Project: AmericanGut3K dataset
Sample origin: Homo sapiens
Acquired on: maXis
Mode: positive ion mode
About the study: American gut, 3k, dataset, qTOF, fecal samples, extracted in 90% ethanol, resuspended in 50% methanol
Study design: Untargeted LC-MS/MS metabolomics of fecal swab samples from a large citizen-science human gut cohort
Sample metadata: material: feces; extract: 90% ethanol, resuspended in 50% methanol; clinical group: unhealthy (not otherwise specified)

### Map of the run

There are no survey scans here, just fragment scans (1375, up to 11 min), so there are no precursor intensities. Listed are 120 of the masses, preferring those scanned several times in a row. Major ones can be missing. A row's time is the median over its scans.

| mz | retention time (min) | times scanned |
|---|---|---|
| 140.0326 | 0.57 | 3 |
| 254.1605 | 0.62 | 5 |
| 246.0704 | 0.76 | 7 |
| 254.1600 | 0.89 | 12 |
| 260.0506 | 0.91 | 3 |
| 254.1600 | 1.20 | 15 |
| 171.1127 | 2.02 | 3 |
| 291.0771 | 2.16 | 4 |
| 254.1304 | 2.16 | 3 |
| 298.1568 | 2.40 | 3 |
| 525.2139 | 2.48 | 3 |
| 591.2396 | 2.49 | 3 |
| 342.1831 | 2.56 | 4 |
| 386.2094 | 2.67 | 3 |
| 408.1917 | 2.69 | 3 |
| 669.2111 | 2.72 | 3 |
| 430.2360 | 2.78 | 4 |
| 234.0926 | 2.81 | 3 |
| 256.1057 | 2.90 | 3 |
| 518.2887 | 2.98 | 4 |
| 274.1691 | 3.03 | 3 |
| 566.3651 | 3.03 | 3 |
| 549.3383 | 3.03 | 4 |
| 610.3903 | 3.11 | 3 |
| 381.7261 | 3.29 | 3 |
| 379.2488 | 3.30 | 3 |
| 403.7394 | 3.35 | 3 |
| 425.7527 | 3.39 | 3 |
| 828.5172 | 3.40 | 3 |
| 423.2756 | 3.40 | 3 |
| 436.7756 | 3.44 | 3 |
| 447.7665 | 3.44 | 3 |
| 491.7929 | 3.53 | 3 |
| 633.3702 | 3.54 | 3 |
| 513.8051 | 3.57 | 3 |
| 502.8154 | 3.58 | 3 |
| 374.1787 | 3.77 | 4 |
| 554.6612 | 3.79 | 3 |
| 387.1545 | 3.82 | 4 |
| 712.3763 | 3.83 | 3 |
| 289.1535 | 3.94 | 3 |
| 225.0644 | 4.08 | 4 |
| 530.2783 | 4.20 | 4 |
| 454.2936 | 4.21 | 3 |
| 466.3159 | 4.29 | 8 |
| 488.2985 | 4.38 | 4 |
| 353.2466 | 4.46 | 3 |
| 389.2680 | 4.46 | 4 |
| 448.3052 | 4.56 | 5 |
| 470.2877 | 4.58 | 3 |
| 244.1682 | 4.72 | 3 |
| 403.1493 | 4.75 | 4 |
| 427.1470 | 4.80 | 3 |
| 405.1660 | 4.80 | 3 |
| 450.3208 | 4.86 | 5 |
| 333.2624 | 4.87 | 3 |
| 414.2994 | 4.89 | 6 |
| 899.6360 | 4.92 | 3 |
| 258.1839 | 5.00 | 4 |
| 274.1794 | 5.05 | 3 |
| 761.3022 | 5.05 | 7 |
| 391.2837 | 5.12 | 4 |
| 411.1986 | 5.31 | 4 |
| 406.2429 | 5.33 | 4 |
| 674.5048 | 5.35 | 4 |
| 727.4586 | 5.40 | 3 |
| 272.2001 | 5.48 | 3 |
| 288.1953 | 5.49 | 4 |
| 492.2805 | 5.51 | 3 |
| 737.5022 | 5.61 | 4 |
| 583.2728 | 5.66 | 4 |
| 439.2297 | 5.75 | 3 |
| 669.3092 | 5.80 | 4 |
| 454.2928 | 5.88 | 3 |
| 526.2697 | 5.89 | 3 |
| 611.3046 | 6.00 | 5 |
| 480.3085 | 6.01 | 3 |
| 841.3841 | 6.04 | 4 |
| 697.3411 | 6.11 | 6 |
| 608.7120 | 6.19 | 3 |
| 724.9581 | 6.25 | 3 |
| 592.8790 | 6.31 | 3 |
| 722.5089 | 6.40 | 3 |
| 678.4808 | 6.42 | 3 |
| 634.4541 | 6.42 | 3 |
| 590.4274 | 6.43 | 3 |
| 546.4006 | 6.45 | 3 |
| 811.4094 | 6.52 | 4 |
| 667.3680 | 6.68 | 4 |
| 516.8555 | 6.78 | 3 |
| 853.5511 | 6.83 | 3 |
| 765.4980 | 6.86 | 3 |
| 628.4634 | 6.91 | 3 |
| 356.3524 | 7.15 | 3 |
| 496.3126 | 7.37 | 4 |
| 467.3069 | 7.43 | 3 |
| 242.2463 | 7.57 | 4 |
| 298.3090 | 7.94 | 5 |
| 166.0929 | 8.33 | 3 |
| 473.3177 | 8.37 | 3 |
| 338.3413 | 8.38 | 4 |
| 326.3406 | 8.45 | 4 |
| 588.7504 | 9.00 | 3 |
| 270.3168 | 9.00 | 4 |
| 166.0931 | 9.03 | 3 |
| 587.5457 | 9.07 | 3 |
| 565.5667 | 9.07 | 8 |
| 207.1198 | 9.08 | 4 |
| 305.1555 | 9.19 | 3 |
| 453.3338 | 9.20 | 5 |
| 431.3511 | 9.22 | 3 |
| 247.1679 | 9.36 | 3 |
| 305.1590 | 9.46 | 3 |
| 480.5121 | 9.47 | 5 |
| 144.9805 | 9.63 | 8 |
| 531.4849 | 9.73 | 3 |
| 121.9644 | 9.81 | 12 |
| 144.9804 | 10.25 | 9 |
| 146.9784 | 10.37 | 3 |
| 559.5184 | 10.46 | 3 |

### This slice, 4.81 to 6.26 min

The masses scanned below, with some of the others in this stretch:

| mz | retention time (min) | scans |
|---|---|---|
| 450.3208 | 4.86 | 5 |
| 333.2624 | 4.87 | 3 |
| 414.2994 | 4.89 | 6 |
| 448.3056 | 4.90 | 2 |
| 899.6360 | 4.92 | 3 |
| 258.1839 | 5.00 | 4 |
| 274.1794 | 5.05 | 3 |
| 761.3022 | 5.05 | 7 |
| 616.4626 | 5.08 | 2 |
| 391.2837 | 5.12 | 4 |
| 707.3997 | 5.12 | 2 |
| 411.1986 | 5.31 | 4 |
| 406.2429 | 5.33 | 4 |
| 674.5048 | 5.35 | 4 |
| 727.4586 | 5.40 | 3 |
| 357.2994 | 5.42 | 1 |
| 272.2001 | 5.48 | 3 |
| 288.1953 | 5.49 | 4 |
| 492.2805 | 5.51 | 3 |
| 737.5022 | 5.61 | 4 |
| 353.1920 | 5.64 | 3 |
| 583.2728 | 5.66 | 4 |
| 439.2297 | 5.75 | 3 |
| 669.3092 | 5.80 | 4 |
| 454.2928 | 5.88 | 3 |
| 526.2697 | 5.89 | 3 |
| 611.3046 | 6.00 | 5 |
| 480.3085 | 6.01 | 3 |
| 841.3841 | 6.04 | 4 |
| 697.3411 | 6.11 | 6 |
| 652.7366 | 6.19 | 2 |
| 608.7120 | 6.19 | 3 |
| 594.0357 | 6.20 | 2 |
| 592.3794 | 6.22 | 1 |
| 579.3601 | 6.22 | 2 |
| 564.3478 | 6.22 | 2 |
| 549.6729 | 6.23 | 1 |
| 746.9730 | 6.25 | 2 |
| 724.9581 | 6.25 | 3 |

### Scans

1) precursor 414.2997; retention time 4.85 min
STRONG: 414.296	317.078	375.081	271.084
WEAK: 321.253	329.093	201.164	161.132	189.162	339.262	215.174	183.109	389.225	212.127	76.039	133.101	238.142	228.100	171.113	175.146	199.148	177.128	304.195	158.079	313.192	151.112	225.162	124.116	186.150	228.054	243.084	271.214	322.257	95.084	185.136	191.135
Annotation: By mass alone: 161.132 C12H17+, 151.112 C10H15O+, 133.101 C10H13+, 76.039 C2H6NO2+. No formula scored well. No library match.

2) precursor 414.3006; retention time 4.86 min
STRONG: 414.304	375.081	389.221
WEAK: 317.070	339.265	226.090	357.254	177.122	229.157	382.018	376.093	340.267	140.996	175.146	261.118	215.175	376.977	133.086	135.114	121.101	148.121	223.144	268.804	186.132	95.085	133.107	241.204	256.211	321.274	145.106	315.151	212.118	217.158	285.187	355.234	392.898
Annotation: By mass alone: 121.101 C9H13+, 95.085 C7H11+. No formula scored well. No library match.

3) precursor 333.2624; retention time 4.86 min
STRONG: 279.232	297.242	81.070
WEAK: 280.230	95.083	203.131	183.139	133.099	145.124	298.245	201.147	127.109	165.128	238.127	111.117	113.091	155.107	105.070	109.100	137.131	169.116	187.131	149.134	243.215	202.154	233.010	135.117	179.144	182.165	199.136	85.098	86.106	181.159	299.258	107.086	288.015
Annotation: C18H37O5+; most likely C18H36O5 as [M+H]+. No structure assigned. This scan alone may not settle the call.
Annotated peaks: 297.242 C18H33O3+ loss of 2 H2O | 279.232 C18H31O2+ loss of 3 H2O | 201.147 C11H21O3+ | 183.139 C11H19O2+ | 181.159 C12H21O+ | 135.117 C10H15+ | 111.117 C8H15+ | 109.100 C8H13+ | 107.086 C8H11+ | 105.070 C8H9+ | 81.070 C6H9+

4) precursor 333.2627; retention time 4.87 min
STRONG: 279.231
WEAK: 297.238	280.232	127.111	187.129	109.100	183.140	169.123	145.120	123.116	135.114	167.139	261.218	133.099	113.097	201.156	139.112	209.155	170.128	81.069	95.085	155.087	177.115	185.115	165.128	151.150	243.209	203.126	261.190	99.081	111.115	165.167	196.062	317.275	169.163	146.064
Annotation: C18H37O5+; most likely C18H36O5 as [M+H]+. No structure assigned. This scan alone may not settle the call.
Ranked candidates for C18H36O5 [M+H]+: Isophloionolic acid, O=C(O)CCCCCCCC(O)C(O)CCCCCCCCO: 8% | 9,10,12-trihydroxyoctadecanoic acid, CCCCCCC(O)CC(O)C(O)CCCCCCCC(=O)O: 4% | 9,10,13-trihydroxystearic acid, CCCCCC(O)CCC(O)C(O)CCCCCCCC(=O)O: 4% | not listed: 84%
Annotated peaks: 279.231 C18H31O2+ loss of 3 H2O | 169.123 C10H17O2+ | 139.112 C9H15O+ | 127.111 C8H15O+ | 123.116 C9H15+ | 113.097 C7H13O+ | 109.100 C8H13+

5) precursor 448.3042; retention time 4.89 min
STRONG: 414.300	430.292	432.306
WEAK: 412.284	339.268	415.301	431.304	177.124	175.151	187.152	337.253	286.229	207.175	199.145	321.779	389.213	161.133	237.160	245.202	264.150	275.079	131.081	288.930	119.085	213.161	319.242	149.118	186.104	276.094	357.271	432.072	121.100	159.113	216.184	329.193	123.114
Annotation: Composition C26H42NO5+; not identified further.

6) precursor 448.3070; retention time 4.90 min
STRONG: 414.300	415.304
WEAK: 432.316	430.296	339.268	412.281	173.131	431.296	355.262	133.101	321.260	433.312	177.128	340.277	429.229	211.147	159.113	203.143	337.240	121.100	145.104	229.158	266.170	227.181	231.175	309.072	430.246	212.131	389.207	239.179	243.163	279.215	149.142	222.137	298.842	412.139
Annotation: Best ion formula, uncertain: C26H42NO5+.

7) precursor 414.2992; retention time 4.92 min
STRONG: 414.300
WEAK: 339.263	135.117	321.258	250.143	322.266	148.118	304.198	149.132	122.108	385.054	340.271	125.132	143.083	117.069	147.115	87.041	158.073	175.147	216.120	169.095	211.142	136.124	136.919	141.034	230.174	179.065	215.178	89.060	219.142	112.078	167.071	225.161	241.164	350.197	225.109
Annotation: Composition C26H40NO3+; not identified further. This scan alone may not settle the call.

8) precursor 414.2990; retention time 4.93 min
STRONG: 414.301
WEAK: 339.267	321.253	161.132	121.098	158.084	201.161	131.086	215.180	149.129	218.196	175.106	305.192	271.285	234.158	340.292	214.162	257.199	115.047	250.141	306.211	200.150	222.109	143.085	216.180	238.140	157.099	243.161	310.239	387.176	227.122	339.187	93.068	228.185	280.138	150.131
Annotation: Composition C26H40NO3+; not identified further. This scan alone may not settle the call.

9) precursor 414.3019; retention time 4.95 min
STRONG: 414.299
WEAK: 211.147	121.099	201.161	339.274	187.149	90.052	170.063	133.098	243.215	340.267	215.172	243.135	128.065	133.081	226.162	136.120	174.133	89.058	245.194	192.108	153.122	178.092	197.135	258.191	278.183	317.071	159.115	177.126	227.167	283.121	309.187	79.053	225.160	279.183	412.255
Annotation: Composition C26H40NO3+; not identified further. This scan alone may not settle the call.

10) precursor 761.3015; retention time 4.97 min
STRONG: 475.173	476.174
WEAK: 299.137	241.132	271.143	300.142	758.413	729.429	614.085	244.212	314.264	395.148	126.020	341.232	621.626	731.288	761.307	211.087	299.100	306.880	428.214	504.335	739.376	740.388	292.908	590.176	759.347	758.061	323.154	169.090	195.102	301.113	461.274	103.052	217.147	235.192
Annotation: Best ion formula, uncertain: C39H45N4O12+. This scan alone may not settle the call.
Ranked candidates for C39H44N4O12 [M+H]+: Bilirubin glucuronide, C=CC1=C(C)C(=Cc2[nH]c(Cc3[nH]c(C=C4NC(=O)C(C)=C4C=C)c(C)c3CCC(=O)O)c(CCC(=O)OC3OC(C(=O)O)C(O)C(O)C3O)c2C)NC1=O: 8% | mono(glucosyluronic acid)bilirubin, C=CC1=C(C)C(=Cc2[nH]c(Cc3[nH]c(C=C4NC(=O)C(C)=C4C=C)c(C)c3CCC(=O)OC3OC(C(=O)O)C(O)C(O)C3O)c(CCC(=O)O)c2C)NC1=O: 6% | C=CC1=C(C)C(=CC2=NC(Cc3[nH]c(C=C4NC(=O)C(C)=C4C=C)c(C)c3CCC(=O)OC3OC(C(=O)O)C(O)C(O)C3O)C(CCC(=O)O)=C2C)NC1=O: 4% | C=CC1=C(C)C(=Cc2[nH]c(Cc3[nH]c(C=C4NC(=O)C(C)=C4C=C)c(C)c3CCC(=O)O)c(CCC(=O)OC3C(O)OC(C(=O)O)C(O)C3O)c2C)NC1=O: 3% | not listed: 79%
Annotated peaks: 761.307 C39H45N4O12+ (precursor) | 731.288 C38H43N4O11+ loss of CH2O | 590.176 C30H28N3O10+ | 504.335 C35H42N3+ | 299.100 C16H15N2O4+ | 271.143 C16H19N2O2+ | 241.132 C15H17N2O+ | 211.087 C13H11N2O+

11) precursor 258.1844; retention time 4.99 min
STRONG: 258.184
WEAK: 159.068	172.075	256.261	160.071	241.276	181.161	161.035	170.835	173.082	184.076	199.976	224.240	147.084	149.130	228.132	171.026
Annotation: C17H24NO+; most likely C17H23NO as [M+H]+. No structure assigned. This scan alone may not settle the call.
Ranked candidates for C17H23NO [M+H]+: 2-n-octyl-4-hydroxyquinoline, CCCCCCCCc1cc(=O)c2ccccc2[nH]1: 30% | 2-(5-methylheptyl)-1H-quinolin-4-one, CCC(C)CCCCc1cc(=O)c2ccccc2[nH]1: 3% | 2-(4-methylheptyl)-1H-quinolin-4-one, CCCC(C)CCCc1cc(=O)c2ccccc2[nH]1: 3% | not listed: 64%
Annotated peaks: 258.184 C17H24NO+ (precursor) | 172.075 C11H10NO+ loss of C6H14 | 159.068 C10H9NO+•

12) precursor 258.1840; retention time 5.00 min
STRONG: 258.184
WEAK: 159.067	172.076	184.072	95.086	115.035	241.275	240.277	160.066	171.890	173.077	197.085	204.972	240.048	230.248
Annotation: Best ion formula, uncertain: C17H24NO+.
Ranked candidates for C17H23NO [M+H]+: 2-n-octyl-4-hydroxyquinoline, CCCCCCCCc1cc(=O)c2ccccc2[nH]1: 29% | 2-(5-methylheptyl)-1H-quinolin-4-one, CCC(C)CCCCc1cc(=O)c2ccccc2[nH]1: 5% | not listed: 66%
Annotated peaks: 258.184 C17H24NO+ (precursor) | 172.076 C11H10NO+ loss of C6H14 | 159.067 C10H9NO+• | 95.086 C7H11+

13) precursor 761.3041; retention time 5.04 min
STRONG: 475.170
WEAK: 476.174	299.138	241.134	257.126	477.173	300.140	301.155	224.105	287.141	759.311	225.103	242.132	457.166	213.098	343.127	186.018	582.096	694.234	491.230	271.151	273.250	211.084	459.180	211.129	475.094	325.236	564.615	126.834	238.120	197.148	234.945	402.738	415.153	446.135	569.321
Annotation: C39H45N4O12+; most likely C39H44N4O12 as [M+H]+. No structure assigned.
Ranked candidates for C39H44N4O12 [M+H]+: Bilirubin glucuronide, C=CC1=C(C)C(=Cc2[nH]c(Cc3[nH]c(C=C4NC(=O)C(C)=C4C=C)c(C)c3CCC(=O)O)c(CCC(=O)OC3OC(C(=O)O)C(O)C(O)C3O)c2C)NC1=O: 22% | mono(glucosyluronic acid)bilirubin, C=CC1=C(C)C(=Cc2[nH]c(Cc3[nH]c(C=C4NC(=O)C(C)=C4C=C)c(C)c3CCC(=O)OC3OC(C(=O)O)C(O)C(O)C3O)c(CCC(=O)O)c2C)NC1=O: 13% | C=CC1=C(C)C(=Cc2[nH]c(Cc3[nH]c(C=C4NC(=O)C(C)=C4C=C)c(C)c3CCC(=O)O)c(CCC(=O)OC3C(O)OC(C(=O)O)C(O)C3O)c2C)NC1=O: 12% | C=CC1=C(C)C(=Cc2[nH]c(Cc3[nH]c(C=C4NC(=O)C(C)=C4C=C)c(C)c3CCC(=O)OC3C(O)C(O)OC(C(=O)O)C3O)c(CCC(=O)O)c2C)NC1=O: 4% | C=CC1=C(C)C(=Cc2[nH]c(Cc3[nH]c(C=C4NC(=O)C(C)=C4C=C)c(C)c3CCC(=O)O)c(CCC(=O)OC3C(O)C(O)OC(C(=O)O)C3O)c2C)NC1=O: 3% | not listed: 46%
Annotated peaks: 475.170 C23H27N2O9+ | 301.155 C17H21N2O3+ | 299.138 C17H19N2O3+ | 257.126 C15H17N2O2+ | 241.134 C15H17N2O+

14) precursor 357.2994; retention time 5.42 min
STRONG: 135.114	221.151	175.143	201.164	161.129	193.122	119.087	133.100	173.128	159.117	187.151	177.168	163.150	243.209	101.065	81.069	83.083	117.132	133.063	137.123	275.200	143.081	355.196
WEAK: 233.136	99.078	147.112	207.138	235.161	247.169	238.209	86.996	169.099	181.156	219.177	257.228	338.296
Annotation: Best ion formula, uncertain: C21H41O4+.

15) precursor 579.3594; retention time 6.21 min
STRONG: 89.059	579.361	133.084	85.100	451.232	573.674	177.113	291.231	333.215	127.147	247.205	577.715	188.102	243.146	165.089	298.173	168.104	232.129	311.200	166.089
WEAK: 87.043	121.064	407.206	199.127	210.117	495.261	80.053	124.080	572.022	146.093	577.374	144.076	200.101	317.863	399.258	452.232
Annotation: By mass alone: 144.076 C5H10N3O2+, 127.147 C9H19+, 89.059 C4H9O2+, 87.043 C4H7O2+, 85.100 C6H13+. No formula scored well. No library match.

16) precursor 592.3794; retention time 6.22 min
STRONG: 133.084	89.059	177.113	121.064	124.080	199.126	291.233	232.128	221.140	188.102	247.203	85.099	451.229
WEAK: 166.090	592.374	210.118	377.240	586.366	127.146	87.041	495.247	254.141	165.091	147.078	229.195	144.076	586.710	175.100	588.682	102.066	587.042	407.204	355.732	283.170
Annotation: By mass alone: 144.076 C5H10N3O2+, 89.059 C4H9O2+. No formula scored well. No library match.

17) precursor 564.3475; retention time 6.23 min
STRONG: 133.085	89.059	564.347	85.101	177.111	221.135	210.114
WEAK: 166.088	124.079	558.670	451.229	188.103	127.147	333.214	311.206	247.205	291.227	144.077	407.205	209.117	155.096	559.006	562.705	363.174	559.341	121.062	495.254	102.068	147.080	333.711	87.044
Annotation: By mass alone: 127.147 C9H19+, 89.059 C4H9O2+, 87.044 C4H7O2+, 85.101 C6H13+. No formula scored well. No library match.

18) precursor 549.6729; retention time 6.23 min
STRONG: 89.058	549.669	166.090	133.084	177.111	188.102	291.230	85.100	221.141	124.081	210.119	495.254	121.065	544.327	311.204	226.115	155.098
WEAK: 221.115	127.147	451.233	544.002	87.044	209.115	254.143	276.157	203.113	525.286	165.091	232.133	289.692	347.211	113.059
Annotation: By mass alone: 121.065 C8H9O+, 87.044 C4H7O2+. No formula scored well. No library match.

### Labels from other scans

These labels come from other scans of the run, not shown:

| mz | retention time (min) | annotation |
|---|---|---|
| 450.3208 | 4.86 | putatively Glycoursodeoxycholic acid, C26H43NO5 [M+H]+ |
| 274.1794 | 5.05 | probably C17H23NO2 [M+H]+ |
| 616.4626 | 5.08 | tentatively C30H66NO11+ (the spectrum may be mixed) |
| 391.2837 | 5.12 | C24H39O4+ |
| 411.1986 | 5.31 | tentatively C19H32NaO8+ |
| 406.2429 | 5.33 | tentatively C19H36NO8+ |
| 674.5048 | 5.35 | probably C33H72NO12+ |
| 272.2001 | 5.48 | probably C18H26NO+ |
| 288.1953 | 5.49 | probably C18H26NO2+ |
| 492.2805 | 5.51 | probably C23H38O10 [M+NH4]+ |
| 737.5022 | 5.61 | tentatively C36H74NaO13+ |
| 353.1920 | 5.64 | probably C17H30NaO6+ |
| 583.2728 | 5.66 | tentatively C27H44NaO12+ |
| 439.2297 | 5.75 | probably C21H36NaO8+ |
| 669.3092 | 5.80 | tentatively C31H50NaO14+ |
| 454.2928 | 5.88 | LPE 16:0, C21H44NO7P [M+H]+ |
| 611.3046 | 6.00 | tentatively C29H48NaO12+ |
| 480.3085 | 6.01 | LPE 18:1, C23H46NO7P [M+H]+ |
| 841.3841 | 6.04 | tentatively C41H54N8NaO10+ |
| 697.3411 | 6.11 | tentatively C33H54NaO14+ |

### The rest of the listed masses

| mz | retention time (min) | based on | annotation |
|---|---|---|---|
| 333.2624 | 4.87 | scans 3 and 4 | probably C18H36O5 [M+H]+ |
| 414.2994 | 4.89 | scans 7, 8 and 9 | probably C26H40NO3+ |
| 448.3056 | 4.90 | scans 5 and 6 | probably C26H42NO5+ |
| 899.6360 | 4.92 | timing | probably [2M+H]+ of the molecule that gives 450.3208 (putatively Glycoursodeoxycholic acid) |
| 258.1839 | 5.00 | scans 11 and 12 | probably C17H23NO [M+H]+ |
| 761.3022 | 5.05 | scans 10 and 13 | probably C39H44N4O12 [M+H]+ |
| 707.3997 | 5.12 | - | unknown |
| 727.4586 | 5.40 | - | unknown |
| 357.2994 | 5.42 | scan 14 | tentatively C21H41O4+ |
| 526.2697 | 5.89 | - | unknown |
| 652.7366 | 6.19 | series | likely an ethoxylated polymer, one of a series 44.026 Da apart in neutral mass |
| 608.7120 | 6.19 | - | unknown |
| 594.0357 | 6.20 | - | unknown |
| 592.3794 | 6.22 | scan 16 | unknown |
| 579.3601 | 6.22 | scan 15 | unknown |
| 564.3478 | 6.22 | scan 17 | unknown |
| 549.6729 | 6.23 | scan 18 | unknown |
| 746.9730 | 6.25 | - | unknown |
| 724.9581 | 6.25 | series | likely an ethoxylated polymer, one of a series 44.026 Da apart in neutral mass |

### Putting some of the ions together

- At 4.86 min, 2 masses probably come from one molecule, putatively Glycoursodeoxycholic acid (C26H43NO5): 450.3208 [M+H]+ and 899.6360 [2M+H]+.